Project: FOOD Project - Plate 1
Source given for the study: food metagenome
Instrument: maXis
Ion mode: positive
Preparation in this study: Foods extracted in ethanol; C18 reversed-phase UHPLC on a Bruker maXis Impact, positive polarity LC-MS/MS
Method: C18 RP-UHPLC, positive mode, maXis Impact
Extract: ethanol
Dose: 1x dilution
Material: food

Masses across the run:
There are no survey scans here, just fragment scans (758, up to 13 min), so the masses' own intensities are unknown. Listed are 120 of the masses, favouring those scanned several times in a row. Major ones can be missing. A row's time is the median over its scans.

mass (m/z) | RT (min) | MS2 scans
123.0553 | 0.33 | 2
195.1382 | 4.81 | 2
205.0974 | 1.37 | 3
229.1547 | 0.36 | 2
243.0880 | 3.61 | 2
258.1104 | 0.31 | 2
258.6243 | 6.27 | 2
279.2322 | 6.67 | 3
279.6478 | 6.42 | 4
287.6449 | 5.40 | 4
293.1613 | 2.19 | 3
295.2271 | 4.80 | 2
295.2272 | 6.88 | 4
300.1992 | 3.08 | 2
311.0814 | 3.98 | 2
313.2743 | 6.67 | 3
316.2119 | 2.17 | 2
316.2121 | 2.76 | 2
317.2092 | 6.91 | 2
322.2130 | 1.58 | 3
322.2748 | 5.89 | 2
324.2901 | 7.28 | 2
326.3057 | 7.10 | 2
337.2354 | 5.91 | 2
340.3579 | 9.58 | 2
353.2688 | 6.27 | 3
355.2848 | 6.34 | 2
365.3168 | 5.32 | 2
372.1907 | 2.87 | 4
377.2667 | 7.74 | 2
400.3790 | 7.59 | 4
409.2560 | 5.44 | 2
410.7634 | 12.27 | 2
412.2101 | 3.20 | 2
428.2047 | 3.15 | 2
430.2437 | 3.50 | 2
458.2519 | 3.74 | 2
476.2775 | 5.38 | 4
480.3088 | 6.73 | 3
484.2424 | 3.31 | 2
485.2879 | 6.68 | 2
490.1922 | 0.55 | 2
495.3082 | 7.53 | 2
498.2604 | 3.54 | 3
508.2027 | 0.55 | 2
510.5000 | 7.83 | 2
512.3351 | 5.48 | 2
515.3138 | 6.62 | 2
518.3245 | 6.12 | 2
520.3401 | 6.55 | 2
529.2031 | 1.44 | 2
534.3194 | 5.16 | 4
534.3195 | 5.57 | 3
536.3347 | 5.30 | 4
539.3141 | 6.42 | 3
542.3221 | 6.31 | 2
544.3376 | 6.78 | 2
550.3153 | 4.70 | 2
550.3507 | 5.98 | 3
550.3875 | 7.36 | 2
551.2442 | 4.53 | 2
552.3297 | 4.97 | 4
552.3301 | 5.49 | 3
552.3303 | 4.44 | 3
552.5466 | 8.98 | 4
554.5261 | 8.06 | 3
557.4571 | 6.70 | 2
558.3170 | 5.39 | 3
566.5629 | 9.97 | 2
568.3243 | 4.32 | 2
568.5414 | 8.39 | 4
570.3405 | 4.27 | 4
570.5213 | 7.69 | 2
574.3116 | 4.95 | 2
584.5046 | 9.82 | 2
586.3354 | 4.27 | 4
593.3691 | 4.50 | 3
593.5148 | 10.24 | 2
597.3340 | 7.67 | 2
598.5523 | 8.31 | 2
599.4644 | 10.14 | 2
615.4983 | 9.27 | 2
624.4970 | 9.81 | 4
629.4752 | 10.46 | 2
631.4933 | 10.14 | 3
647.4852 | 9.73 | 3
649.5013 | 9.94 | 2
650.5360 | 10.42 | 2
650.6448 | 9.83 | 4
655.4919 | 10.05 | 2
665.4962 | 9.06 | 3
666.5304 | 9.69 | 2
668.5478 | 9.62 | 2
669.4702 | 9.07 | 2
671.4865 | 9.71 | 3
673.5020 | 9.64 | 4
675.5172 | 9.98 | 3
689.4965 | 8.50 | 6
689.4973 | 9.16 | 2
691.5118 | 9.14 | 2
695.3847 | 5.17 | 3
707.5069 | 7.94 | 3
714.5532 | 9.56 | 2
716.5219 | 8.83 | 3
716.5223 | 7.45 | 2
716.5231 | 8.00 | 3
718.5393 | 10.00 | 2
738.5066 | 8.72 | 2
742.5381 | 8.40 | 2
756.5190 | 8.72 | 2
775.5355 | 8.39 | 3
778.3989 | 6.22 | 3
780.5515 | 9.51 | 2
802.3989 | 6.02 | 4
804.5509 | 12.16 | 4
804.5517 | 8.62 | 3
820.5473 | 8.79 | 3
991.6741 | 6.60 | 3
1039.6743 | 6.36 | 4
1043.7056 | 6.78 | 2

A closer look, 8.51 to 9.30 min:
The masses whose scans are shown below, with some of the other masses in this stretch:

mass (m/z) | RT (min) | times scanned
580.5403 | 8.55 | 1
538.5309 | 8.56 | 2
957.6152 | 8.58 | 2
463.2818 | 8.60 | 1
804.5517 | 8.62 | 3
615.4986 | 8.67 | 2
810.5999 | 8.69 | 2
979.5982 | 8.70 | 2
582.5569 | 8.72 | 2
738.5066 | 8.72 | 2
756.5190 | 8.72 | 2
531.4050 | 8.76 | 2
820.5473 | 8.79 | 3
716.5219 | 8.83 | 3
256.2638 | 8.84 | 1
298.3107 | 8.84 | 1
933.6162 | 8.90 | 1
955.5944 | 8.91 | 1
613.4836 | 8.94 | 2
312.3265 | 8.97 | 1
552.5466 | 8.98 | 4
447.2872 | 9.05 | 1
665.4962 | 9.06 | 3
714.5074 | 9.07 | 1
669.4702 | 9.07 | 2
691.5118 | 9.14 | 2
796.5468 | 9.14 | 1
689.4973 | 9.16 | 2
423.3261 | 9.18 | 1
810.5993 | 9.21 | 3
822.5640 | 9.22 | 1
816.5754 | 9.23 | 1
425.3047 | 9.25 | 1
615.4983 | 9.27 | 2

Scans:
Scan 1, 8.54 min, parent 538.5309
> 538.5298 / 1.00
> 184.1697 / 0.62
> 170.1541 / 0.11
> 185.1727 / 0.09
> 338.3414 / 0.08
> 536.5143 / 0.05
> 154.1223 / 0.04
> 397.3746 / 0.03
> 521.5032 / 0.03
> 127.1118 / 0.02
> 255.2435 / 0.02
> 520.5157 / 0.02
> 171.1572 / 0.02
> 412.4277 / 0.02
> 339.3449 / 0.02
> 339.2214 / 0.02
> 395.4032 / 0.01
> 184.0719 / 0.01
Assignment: Likely formula C33H67N3O2 ([M+H]+, ion C33H68N3O2+). Confidence 0.92. Likely class: Fatty Acyls.
Peak formulas, by exact mass:
  m/z 538.5298 precursor
  m/z 521.5032 C33H65N2O2+
  m/z 338.3414 C22H44NO+
  m/z 184.1697 C11H22NO+
  m/z 170.1541 C10H20NO+
  m/z 154.1223 C9H16NO+
  m/z 127.1118 C8H15O+
Possible structures for C33H67N3O2 [M+H]+ (probability):
  18% CCCCCCCCCCCCCCCCCC(=O)NCCCCNCCCNC(=O)CCCCCCC (in silico)
  82% something else

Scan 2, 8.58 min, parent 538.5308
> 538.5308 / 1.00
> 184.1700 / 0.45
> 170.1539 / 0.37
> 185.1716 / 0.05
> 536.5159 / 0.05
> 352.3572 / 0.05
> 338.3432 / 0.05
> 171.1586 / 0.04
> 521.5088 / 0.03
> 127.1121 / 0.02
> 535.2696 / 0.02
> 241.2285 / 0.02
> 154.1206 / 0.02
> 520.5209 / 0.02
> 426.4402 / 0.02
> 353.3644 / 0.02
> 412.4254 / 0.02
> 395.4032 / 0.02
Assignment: Likely formula C33H67N3O2 ([M+H]+, ion C33H68N3O2+). Confidence 0.79.
Peak formulas, by exact mass:
  m/z 538.5308 precursor
  m/z 352.3572 C23H46NO+
  m/z 338.3432 C22H44NO+
  m/z 241.2285 C14H29N2O+
  m/z 184.1700 C11H22NO+
  m/z 170.1539 C10H20NO+
  m/z 127.1121 C8H15O+

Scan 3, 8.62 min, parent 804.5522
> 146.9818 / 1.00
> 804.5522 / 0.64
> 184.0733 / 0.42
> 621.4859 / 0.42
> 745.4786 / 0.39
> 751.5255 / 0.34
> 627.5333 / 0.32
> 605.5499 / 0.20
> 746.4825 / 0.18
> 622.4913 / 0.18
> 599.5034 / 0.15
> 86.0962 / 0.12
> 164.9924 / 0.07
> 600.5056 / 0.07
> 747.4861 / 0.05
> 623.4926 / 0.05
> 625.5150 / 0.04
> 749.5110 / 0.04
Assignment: Likely formula C44H80NO8P ([M+Na]+, ion C44H80NNaO8P+). Confidence 0.80. Likely class: Glycerophospholipids.
Peak formulas, by exact mass:
  m/z 804.5522 precursor
  m/z 745.4786 C41H71NaO8P+
  m/z 164.9924 C2H7NaO5P+
  m/z 146.9818 C2H5NaO4P+
  m/z 86.0962 C5H12N+

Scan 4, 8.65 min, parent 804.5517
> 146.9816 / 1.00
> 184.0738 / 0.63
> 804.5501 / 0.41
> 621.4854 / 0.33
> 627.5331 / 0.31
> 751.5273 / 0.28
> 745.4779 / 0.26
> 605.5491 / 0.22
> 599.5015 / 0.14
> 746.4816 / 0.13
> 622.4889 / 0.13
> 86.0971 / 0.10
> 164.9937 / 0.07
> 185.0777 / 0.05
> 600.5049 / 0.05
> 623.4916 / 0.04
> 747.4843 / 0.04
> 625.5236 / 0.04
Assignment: Likely formula C44H80NO8P ([M+Na]+, ion C44H80NNaO8P+). Confidence 0.80. Likely class: Glycerophospholipids.
Peak formulas, by exact mass:
  m/z 804.5501 precursor
  m/z 745.4779 C41H71NaO8P+
  m/z 146.9816 C2H5NaO4P+
  m/z 86.0971 C5H12N+

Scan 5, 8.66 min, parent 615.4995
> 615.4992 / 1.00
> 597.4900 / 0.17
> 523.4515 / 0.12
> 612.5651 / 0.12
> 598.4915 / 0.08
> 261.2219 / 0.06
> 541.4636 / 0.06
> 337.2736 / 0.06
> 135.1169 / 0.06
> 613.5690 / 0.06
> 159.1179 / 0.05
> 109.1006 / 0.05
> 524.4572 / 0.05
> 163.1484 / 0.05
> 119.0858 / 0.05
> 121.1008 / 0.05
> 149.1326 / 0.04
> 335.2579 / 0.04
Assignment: Likely formula C39H66O5 ([M+H]+, ion C39H67O5+). Confidence 0.85.
Peak formulas, by exact mass:
  m/z 615.4992 precursor
  m/z 597.4900 C39H65O4+
  m/z 541.4636 C36H61O3+
  m/z 523.4515 C36H59O2+
  m/z 337.2736 C21H37O3+
  m/z 335.2579 C21H35O3+
  m/z 261.2219 C18H29O+
  m/z 163.1484 C12H19+
  m/z 159.1179 C12H15+
  m/z 149.1326 C11H17+
  m/z 135.1169 C10H15+
  m/z 121.1008 C9H13+
  m/z 119.0858 C9H11+
  m/z 109.1006 C8H13+

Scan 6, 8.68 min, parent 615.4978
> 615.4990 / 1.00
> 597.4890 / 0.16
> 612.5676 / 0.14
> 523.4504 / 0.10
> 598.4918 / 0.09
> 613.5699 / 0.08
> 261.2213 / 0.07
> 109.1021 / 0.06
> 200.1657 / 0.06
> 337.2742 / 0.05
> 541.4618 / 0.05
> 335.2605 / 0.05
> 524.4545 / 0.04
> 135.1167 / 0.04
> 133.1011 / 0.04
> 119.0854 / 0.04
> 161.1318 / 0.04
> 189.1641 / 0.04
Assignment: Likely formula C39H66O5 ([M+H]+, ion C39H67O5+). Confidence 0.86.
Peak formulas, by exact mass:
  m/z 615.4990 precursor
  m/z 597.4890 C39H65O4+
  m/z 541.4618 C36H61O3+
  m/z 523.4504 C36H59O2+
  m/z 337.2742 C21H37O3+
  m/z 261.2213 C18H29O+
  m/z 189.1641 C14H21+
  m/z 161.1318 C12H17+
  m/z 135.1167 C10H15+
  m/z 133.1011 C10H13+
  m/z 119.0854 C9H11+
  m/z 109.1021 C8H13+

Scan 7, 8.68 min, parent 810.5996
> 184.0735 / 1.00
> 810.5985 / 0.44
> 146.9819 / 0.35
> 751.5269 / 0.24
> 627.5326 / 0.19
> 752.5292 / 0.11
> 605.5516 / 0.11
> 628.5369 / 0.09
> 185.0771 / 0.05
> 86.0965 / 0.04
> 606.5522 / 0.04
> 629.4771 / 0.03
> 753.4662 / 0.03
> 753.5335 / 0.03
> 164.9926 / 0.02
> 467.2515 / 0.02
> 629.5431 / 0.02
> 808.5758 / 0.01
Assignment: Ion formula C44H86NNaO8P+; adduct and structure open. Confidence 0.95. Likely class: Glycerophospholipids.
Peak formulas, by exact mass:
  m/z 810.5985 precursor
  m/z 751.5269 C41H77NaO8P+
  m/z 605.5516 C39H73O4+
  m/z 146.9819 C2H5NaO4P+
  m/z 86.0965 C5H12N+

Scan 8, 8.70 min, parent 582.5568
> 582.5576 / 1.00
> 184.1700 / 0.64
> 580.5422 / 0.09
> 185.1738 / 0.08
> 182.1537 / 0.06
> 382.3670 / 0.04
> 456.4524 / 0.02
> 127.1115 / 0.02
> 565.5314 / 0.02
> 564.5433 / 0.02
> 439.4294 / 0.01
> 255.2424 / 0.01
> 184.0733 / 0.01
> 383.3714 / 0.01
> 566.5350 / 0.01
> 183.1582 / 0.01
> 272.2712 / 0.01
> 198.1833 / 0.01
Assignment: Formula candidates: C35H72N3O3+, score 0.85. The first would be C35H71N3O3 as [M+H]+. Assuming C35H72N3O3+: peaks explained: 382.3670 C24H48NO2+, 184.1700 C11H22NO+, 182.1537 C11H20NO+. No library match.

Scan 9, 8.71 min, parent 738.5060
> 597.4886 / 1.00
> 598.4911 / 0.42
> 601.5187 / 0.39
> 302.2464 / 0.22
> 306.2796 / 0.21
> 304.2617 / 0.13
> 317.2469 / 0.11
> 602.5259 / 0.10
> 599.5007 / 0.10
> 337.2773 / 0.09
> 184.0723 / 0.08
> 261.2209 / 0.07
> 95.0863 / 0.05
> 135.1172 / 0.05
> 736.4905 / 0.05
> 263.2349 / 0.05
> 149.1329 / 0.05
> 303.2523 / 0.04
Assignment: Ion formula C41H73NO8P+; adduct and structure open. Confidence 1.00. Likely class: Glycerophospholipids.
Peak formulas, by exact mass:
  m/z 601.5187 C39H69O4+
  m/z 597.4886 C39H65O4+
  m/z 317.2469 C21H33O2+
  m/z 306.2796 C20H36NO+
  m/z 261.2209 C18H29O+
  m/z 149.1329 C11H17+
  m/z 135.1172 C10H15+
  m/z 95.0863 C7H11+

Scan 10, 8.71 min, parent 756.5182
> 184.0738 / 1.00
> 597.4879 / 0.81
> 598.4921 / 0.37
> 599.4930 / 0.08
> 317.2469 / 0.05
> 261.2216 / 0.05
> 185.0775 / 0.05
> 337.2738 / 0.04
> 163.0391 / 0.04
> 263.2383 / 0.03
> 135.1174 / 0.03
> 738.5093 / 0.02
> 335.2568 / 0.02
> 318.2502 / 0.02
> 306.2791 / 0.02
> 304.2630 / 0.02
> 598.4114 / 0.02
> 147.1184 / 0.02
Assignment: Tentatively the lipid PE 36:4;O (C41H74NO9P, [M+H]+). Confidence 0.61.
Peak formulas, by exact mass:
  m/z 337.2738 C21H37O3+
  m/z 317.2469 C21H33O2+
  m/z 261.2216 C18H29O+

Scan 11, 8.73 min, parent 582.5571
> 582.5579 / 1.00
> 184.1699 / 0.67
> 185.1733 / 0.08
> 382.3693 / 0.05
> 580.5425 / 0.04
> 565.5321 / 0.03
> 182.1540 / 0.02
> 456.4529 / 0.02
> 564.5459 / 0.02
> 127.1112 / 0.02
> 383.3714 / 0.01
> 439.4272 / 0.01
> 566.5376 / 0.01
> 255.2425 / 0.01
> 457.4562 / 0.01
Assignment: Formula only (level 4): C35H71N3O3, [M+H]+.
Peak formulas, by exact mass:
  m/z 582.5579 precursor
  m/z 382.3693 C24H48NO2+
  m/z 184.1699 C11H22NO+

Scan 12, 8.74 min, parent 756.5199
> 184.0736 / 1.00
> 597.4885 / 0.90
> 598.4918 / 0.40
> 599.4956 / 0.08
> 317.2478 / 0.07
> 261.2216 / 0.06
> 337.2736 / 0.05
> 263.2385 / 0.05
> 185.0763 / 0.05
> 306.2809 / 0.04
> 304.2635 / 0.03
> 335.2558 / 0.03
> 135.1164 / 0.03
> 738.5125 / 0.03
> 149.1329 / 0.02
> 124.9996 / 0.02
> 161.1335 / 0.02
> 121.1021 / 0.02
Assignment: Tentatively the lipid PE 36:4;O (C41H74NO9P, [M+H]+). Confidence 0.61.
Peak formulas, by exact mass:
  m/z 597.4885 C39H65O4+
  m/z 337.2736 C21H37O3+
  m/z 317.2478 C21H33O2+
  m/z 261.2216 C18H29O+

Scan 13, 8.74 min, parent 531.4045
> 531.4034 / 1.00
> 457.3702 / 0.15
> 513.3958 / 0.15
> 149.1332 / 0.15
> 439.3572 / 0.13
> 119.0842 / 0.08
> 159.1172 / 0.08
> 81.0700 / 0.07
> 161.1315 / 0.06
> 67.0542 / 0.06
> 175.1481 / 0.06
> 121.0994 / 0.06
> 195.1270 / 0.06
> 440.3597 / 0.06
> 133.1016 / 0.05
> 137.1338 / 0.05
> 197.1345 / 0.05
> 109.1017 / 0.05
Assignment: Ion formula C33H55O5+; adduct and structure open.

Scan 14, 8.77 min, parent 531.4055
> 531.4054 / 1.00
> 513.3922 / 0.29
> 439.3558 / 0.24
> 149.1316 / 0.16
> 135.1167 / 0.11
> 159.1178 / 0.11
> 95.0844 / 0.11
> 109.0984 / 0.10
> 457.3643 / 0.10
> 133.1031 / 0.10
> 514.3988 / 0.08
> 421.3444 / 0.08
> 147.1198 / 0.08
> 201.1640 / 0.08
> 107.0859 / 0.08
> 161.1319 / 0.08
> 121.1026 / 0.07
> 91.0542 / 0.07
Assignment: Ion formula C33H55O5+; adduct and structure open. Confidence 0.96.
Peak formulas, by exact mass:
  m/z 531.4054 precursor
  m/z 513.3922 C33H53O4+
  m/z 439.3558 C30H47O2+
  m/z 201.1640 C15H21+
  m/z 161.1319 C12H17+
  m/z 159.1178 C12H15+
  m/z 149.1316 C11H17+
  m/z 135.1167 C10H15+
  m/z 107.0859 C8H11+
  m/z 91.0542 C7H7+

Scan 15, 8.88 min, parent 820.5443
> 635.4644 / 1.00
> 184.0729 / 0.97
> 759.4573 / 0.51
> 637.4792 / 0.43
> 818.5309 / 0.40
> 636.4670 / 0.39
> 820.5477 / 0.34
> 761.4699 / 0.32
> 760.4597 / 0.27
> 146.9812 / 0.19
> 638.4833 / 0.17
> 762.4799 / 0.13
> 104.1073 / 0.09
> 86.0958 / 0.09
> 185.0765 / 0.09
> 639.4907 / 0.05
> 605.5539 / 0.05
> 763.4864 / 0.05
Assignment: Ion formula probably C44H80NNaO9P+. Confidence 0.81.
Peak formulas, by exact mass:
  m/z 820.5477 precursor
  m/z 763.4864 C41H73NaO9P+
  m/z 762.4799 C41H72NaO9P+•
  m/z 639.4907 C41H68O3P+
  m/z 146.9812 C2H5NaO4P+
  m/z 104.1073 C5H14NO+
  m/z 86.0958 C5H12N+

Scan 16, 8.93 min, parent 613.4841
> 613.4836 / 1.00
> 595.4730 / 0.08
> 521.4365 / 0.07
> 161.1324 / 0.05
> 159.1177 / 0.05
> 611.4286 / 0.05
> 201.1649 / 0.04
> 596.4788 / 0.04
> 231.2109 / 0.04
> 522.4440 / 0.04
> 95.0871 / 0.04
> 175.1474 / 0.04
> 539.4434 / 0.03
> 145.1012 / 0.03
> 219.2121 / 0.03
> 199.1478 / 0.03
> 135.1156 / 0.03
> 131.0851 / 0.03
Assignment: Ion formula probably C39H65O5+. Confidence 0.58.
Peak formulas, by exact mass:
  m/z 613.4836 precursor
  m/z 595.4730 C39H63O4+
  m/z 522.4440 C36H58O2+•
  m/z 521.4365 C36H57O2+
  m/z 231.2109 C17H27+
  m/z 199.1478 C15H19+
  m/z 175.1474 C13H19+
  m/z 161.1324 C12H17+
  m/z 159.1177 C12H15+
  m/z 145.1012 C11H13+
  m/z 131.0851 C10H11+

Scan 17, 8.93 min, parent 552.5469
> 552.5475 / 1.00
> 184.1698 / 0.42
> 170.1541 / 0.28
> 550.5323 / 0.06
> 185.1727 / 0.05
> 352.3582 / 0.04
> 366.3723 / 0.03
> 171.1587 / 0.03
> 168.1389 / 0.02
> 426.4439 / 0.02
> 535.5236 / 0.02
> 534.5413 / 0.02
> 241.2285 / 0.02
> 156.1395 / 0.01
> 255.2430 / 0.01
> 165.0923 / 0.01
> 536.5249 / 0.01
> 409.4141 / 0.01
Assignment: Likely formula C34H69N3O2 ([M+H]+, ion C34H70N3O2+). Confidence 0.75. Likely class: Fatty Acyls. A better scan would help confirm this.
Peak formulas, by exact mass:
  m/z 552.5475 precursor
  m/z 366.3723 C24H48NO+
  m/z 352.3582 C23H46NO+
  m/z 241.2285 C14H29N2O+
  m/z 184.1698 C11H22NO+
  m/z 170.1541 C10H20NO+
  m/z 168.1389 C10H18NO+

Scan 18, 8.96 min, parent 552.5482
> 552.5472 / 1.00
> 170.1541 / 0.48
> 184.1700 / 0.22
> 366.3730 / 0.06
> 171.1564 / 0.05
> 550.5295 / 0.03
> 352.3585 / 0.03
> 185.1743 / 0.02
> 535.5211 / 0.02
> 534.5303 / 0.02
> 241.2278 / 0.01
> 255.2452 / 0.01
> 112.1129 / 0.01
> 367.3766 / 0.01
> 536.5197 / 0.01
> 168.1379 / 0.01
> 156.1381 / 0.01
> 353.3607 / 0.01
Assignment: Likely formula C34H69N3O2 ([M+H]+, ion C34H70N3O2+). Confidence 0.74. Likely class: Fatty Acyls. A better scan would help confirm this.
Peak formulas, by exact mass:
  m/z 552.5472 precursor
  m/z 535.5211 C34H67N2O2+
  m/z 366.3730 C24H48NO+
  m/z 352.3585 C23H46NO+
  m/z 184.1700 C11H22NO+
  m/z 170.1541 C10H20NO+

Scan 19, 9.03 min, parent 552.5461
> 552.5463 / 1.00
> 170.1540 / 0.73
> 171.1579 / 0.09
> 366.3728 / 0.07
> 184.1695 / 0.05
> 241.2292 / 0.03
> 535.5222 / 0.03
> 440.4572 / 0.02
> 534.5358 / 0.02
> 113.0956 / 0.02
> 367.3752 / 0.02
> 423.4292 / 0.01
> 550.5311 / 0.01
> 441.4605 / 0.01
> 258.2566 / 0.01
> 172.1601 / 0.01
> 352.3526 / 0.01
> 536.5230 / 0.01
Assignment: Likely formula C34H69N3O2 ([M+H]+, ion C34H70N3O2+). Confidence 0.80. Likely class: Fatty Acyls.
Peak formulas, by exact mass:
  m/z 552.5463 precursor
  m/z 366.3728 C24H48NO+
  m/z 184.1695 C11H22NO+
  m/z 170.1540 C10H20NO+
Possible structures for C34H69N3O2 [M+H]+ (probability):
  12% CCCCCCCCCCCCCCCCCCCC(=O)NCCCCNCCCNC(=O)CCCCCC (in silico)
  88% something else

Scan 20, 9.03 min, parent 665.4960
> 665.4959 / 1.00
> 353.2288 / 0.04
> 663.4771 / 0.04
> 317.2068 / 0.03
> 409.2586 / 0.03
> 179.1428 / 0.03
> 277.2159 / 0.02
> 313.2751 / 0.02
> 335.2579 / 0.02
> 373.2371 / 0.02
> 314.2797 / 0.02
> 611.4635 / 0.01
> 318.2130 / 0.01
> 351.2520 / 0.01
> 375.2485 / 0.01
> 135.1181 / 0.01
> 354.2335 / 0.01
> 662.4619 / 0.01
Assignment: Neutral losses: 3 H2O to 611.4635. Formula: undetermined. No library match.

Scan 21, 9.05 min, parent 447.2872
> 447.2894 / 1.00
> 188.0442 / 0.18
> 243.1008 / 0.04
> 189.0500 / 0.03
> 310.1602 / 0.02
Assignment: Likely formula C28H40O3 ([M+Na]+, ion C28H40NaO3+). Confidence 0.82. Likely class: Prenol lipids.
Peak formulas, by exact mass:
  m/z 447.2894 precursor
  m/z 243.1008 C15H15O3+
  m/z 188.0442 C9H9NaO3+•
Possible structures for C28H40O3 [M+Na]+ (probability):
  26% COC1=CC(=O)C(C)=C(CC=C(C)CCC=C(C)CCC=C(C)CCC=C(C)C)C1=O
  74% something else

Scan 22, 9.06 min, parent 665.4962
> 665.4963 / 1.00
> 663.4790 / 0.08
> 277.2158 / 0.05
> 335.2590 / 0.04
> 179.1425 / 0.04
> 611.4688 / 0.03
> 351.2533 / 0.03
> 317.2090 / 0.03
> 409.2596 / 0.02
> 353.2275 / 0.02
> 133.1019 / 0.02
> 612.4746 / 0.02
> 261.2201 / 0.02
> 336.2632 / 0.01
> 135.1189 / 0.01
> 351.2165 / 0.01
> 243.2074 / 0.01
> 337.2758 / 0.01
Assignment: Formula: undetermined. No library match.

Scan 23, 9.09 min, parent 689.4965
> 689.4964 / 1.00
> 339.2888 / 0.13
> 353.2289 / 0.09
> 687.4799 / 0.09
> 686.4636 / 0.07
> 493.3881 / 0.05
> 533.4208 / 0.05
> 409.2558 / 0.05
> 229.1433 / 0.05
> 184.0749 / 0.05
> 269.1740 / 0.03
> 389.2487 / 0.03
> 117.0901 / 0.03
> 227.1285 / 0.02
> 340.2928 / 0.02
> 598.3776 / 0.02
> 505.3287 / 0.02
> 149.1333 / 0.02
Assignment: Formula: undetermined. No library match.

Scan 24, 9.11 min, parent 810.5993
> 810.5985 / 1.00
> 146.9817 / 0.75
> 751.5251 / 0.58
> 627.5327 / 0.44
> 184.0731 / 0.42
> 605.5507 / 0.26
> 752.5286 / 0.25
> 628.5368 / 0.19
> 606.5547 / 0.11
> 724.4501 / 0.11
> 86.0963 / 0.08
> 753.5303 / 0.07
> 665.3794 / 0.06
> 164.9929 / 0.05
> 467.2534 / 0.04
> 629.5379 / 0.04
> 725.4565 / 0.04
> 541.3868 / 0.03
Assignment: Ion formula probably C44H86NNaO8P+. A better scan would help confirm this. Confidence 0.85.
Peak formulas, by exact mass:
  m/z 810.5985 precursor
  m/z 751.5251 C41H77NaO8P+
  m/z 605.5507 C39H73O4+
  m/z 541.3868 C27H58O8P+
  m/z 467.2534 C23H41NaO6P+
  m/z 164.9929 C2H7NaO5P+
  m/z 146.9817 C2H5NaO4P+
  m/z 86.0963 C5H12N+

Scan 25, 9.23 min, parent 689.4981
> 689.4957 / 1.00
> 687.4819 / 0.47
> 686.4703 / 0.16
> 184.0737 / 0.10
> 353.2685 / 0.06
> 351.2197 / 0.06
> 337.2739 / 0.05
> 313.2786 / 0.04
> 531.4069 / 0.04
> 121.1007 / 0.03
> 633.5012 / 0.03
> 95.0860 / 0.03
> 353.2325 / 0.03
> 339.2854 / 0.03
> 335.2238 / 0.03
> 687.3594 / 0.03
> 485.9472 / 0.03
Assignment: By mass alone: 121.1007 C9H13+, 95.0860 C7H11+. Formula: undetermined. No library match.

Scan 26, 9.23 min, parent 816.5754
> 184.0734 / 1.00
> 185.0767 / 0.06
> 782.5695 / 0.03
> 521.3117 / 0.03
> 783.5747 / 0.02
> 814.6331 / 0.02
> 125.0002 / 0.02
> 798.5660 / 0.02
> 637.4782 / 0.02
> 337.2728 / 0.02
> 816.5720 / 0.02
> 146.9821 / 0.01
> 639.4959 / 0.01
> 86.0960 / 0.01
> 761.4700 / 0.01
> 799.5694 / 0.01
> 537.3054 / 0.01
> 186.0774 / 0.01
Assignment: Ion formula probably C44H83NO10P+. Confidence 0.81. Likely class: Glycerophospholipids.

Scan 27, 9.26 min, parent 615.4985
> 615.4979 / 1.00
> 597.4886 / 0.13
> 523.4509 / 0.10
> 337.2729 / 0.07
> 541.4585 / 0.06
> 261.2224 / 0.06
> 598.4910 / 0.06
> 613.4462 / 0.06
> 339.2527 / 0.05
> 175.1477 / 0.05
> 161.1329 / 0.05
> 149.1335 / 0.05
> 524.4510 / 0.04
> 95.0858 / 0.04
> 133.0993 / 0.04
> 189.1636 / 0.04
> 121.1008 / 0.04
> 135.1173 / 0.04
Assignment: Likely formula C39H66O5 ([M+H]+, ion C39H67O5+). Confidence 0.81.
Peak formulas, by exact mass:
  m/z 615.4979 precursor
  m/z 597.4886 C39H65O4+
  m/z 523.4509 C36H59O2+
  m/z 339.2527 C20H35O4+
  m/z 337.2729 C21H37O3+
  m/z 261.2224 C18H29O+
  m/z 189.1636 C14H21+
  m/z 175.1477 C13H19+
  m/z 161.1329 C12H17+
  m/z 149.1335 C11H17+
  m/z 135.1173 C10H15+
  m/z 121.1008 C9H13+
  m/z 95.0858 C7H11+

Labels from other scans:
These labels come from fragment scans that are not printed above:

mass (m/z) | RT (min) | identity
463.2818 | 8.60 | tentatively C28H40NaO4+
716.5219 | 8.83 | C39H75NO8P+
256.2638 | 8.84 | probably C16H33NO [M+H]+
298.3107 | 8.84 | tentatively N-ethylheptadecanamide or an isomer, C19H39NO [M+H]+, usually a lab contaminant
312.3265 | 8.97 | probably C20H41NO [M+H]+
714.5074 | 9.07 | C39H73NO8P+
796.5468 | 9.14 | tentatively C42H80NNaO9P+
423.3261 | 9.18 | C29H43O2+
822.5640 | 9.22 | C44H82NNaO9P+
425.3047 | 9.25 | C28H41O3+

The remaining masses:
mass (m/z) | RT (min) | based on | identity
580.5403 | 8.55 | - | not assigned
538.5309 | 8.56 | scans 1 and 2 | probably C33H67N3O2 [M+H]+
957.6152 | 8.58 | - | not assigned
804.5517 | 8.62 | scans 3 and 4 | probably C44H80NO8P [M+Na]+
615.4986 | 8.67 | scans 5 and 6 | probably C39H66O5 [M+H]+
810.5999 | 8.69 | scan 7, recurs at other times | C44H86NNaO8P+ (perhaps background, or a peak's tail)
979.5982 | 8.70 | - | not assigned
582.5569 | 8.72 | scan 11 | probably C35H71N3O3 [M+H]+
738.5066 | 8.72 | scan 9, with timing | probably [M+H-H2O]+ of the molecule that gives 756.5190 (tentatively PE 36:4;O)
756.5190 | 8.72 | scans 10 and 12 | tentatively PE 36:4;O, C41H74NO9P [M+H]+
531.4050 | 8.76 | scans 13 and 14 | probably C33H55O5+
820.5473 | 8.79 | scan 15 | tentatively C44H80NNaO9P+
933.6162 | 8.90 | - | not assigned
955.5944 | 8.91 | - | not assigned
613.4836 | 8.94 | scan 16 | tentatively C39H65O5+
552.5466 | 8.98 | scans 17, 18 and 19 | probably C34H69N3O2 [M+H]+
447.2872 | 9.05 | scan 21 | probably C28H40O3 [M+Na]+
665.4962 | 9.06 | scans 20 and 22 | not assigned
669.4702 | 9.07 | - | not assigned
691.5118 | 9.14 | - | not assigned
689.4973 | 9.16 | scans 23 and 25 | not assigned
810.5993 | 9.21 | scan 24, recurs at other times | tentatively C44H86NNaO8P+ (perhaps background, or a peak's tail)
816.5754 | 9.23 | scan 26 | tentatively C44H83NO10P+
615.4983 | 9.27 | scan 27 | probably C39H66O5 [M+H]+

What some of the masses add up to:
- At 8.72 min, 2 masses probably come from one molecule, tentatively PE 36:4;O (C41H74NO9P): 756.5190 [M+H]+ and 738.5066 [M+H-H2O]+.